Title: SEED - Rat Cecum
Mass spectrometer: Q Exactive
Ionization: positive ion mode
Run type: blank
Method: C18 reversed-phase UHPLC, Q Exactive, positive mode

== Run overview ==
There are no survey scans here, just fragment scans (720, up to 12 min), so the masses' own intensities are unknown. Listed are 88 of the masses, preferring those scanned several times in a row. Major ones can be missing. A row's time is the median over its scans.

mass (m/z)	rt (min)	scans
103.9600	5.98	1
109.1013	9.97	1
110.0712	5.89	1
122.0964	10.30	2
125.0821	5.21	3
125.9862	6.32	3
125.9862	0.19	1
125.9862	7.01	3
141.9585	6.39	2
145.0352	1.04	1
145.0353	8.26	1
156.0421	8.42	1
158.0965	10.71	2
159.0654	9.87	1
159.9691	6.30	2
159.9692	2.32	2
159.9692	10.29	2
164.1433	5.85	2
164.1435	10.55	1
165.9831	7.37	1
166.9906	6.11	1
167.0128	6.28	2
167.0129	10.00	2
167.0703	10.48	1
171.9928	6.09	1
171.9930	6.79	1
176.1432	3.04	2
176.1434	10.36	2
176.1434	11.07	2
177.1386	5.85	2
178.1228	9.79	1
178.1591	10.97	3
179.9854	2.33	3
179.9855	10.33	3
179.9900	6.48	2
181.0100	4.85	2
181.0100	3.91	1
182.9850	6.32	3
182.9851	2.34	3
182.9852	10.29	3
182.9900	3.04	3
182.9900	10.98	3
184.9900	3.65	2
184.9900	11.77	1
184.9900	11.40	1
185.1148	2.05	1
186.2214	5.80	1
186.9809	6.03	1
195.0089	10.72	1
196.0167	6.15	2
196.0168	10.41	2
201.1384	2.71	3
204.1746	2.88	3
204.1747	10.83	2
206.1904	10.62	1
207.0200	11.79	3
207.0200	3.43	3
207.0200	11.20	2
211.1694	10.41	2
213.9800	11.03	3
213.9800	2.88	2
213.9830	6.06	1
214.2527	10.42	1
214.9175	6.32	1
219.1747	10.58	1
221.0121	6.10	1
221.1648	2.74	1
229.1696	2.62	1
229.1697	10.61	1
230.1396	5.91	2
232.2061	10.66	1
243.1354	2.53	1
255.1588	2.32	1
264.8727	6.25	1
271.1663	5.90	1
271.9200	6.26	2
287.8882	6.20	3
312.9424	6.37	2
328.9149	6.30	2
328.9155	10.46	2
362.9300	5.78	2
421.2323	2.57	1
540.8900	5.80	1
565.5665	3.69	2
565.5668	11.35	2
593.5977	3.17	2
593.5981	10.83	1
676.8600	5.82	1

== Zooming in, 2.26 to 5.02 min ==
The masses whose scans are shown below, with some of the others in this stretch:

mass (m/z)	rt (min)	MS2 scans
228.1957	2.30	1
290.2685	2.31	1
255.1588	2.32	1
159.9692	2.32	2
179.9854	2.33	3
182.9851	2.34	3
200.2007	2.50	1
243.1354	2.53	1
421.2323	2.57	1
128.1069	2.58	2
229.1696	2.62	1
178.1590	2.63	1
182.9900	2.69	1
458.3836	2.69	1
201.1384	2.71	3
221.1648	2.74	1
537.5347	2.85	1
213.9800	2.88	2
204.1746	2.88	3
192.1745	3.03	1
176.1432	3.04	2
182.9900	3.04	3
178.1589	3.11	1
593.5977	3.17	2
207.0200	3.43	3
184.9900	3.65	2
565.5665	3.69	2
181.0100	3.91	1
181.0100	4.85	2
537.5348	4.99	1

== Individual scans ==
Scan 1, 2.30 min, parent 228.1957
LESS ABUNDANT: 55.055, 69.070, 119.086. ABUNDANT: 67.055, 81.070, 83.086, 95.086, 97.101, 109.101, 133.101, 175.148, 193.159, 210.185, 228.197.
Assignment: The ion is C13H26NO2+.
Peak formulas, by exact mass: 228.197 precursor; 210.185 C13H24NO+ (H2O lost); 193.159 C13H21O+ (H2O + NH3 lost); 175.148 C13H19+ (2 H2O + NH3 lost); 133.101 C10H13+; 119.086 C9H11+; 109.101 C8H13+; 97.101 C7H13+; 95.086 C7H11+; 83.086 C6H11+; 81.070 C6H9+; 69.070 C5H9+; 67.055 C5H7+; 55.055 C4H7+

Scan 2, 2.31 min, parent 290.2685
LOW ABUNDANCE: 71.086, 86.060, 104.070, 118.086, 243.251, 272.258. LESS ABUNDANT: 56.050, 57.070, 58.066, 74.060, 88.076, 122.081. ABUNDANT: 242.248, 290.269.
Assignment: The ion is C16H36NO3+. Class: Organonitrogen compounds.
Peak formulas, by exact mass: 290.269 precursor; 272.258 C16H34NO2+ (H2O lost); 242.248 C15H32NO+ (CH4O2 lost); 122.081 C4H12NO3+; 118.086 C5H12NO2+; 88.076 C4H10NO+; 74.060 C3H8NO+; 58.066 C3H8N+; 57.070 C4H9+; 56.050 C3H6N+

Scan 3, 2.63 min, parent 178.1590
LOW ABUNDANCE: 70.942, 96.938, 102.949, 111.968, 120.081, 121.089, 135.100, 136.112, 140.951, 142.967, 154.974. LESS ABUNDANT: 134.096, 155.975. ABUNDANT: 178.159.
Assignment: The ion is C12H20N+.
Peak formulas, by exact mass: 178.159 precursor; 136.112 C9H14N+ (C3H6 lost); 134.096 C9H12N+ (C3H8 lost); 120.081 C8H10N+ (C4H10 lost)

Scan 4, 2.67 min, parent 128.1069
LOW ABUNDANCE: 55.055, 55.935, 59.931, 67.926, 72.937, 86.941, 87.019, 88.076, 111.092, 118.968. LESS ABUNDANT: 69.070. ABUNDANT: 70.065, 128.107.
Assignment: The ion is C7H14NO+.
Peak formulas, by exact mass: 128.107 precursor; 88.076 C4H10NO+ (C3H4 lost); 70.065 C4H8N+ (C3H6O lost); 69.070 C5H9+ (C2H5NO lost); 55.055 C4H7+ (C3H7NO lost)

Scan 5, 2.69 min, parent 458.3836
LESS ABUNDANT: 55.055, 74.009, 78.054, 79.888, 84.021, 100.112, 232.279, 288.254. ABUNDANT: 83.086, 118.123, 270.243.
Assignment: Ion C26H52NO5+, likely [M+H]+ of C26H51NO5; structure open. Class: Fatty Acyls.
Peak formulas, by exact mass: 288.254 C16H34NO3+; 270.243 C16H32NO2+; 118.123 C6H16NO+; 100.112 C6H14N+; 83.086 C6H11+; 55.055 C4H7+

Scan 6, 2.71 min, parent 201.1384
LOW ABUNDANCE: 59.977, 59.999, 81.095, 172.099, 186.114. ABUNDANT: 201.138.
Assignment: Ion C13H17N2+, likely [M+H]+ of C13H16N2; structure open.
Peak formulas, by exact mass: 201.138 precursor; 186.114 C12H14N2+•; 172.099 C11H12N2+•

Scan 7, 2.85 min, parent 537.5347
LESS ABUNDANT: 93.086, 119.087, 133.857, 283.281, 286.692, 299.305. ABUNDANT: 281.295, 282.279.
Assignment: Ion C34H69N2O2+, likely [M+H]+ of C34H68N2O2; structure open. Class: Fatty Acyls.
Possible structures for C34H68N2O2 [M+H]+ (probability): N-[2-(hexadecanoylamino)ethyl]hexadecanamide, CCCCCCCCCCCCCCCC(=O)NCCNC(=O)CCCCCCCCCCCCCCC 0.57; other 0.43
Peak formulas, by exact mass: 299.305 C18H39N2O+; 282.279 C18H36NO+; 281.295 C18H37N2+

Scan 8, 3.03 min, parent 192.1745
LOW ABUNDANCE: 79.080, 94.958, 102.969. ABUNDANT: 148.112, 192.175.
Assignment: The ion is C13H22N+.
Peak formulas, by exact mass: 192.175 precursor; 148.112 C10H14N+ (C3H8 lost)

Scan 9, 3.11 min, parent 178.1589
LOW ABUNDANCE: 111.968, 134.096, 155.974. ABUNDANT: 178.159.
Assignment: Ion C12H20N+, likely [M+H]+ of C12H19N; structure open.
Possible structures (probability): triethyl(phenyl)azanium, CC[N+](CC)(CC)c1ccccc1 as [M]+ 0.15; N,N-diethyl-2,4-dimethylaniline, CCN(CC)c1ccc(C)cc1C as [M+H]+ 0.04; other 0.81
Peak formulas, by exact mass: 178.159 precursor; 134.096 C9H12N+ (C3H8 lost)

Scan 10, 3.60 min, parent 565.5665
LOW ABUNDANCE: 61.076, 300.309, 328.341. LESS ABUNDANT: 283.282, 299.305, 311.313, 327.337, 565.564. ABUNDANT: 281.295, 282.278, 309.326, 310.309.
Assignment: Ion C36H73N2O2+, likely [M+H]+ of C36H72N2O2; structure open. Class: Fatty Acyls.
Possible structures for C36H72N2O2 [M+H]+ (probability): N-[2-(hexadecanoylamino)ethyl]octadecanamide, CCCCCCCCCCCCCCCCCC(=O)NCCNC(=O)CCCCCCCCCCCCCCC 0.56; other 0.44
Peak formulas, by exact mass: 565.564 precursor; 327.337 C20H43N2O+; 310.309 C20H40NO+; 309.326 C20H41N2+; 299.305 C18H39N2O+; 282.278 C18H36NO+; 281.295 C18H37N2+

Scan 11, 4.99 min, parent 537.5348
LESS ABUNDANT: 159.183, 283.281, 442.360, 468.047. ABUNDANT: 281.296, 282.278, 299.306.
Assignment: Ion C34H69N2O2+, likely [M+H]+ of C34H68N2O2; structure open. Class: Fatty Acyls.
Possible structures for C34H68N2O2 [M+H]+ (probability): N-[2-(hexadecanoylamino)ethyl]hexadecanamide, CCCCCCCCCCCCCCCC(=O)NCCNC(=O)CCCCCCCCCCCCCCC 0.57; other 0.43
Peak formulas, by exact mass: 299.306 C18H39N2O+; 282.278 C18H36NO+; 281.296 C18H37N2+

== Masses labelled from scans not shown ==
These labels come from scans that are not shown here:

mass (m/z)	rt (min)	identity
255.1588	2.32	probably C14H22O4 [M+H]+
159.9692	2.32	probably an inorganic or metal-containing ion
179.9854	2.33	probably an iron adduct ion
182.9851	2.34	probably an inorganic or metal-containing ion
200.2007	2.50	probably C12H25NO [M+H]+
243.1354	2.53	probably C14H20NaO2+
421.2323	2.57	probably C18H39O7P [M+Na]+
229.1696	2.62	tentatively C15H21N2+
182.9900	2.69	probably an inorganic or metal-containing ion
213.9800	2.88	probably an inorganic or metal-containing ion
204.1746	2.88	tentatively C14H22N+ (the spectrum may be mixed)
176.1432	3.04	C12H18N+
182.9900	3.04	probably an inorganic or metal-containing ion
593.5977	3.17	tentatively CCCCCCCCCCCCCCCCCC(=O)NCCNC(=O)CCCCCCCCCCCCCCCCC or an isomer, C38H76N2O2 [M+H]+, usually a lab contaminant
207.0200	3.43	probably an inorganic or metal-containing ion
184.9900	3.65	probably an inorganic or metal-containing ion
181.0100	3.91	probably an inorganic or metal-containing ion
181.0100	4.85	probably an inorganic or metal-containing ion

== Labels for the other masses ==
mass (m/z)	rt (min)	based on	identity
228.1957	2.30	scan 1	C13H26NO2+
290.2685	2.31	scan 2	C16H36NO3+
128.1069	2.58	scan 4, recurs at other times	C7H14NO+ (perhaps background, or a peak's tail)
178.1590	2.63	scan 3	C12H20N+
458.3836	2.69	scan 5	probably C26H51NO5 [M+H]+
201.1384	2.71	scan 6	probably C13H16N2 [M+H]+
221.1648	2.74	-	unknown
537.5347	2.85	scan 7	probably C34H68N2O2 [M+H]+
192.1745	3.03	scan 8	C13H22N+
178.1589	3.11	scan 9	probably C12H19N [M+H]+
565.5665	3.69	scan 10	probably C36H72N2O2 [M+H]+
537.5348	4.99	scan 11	probably C34H68N2O2 [M+H]+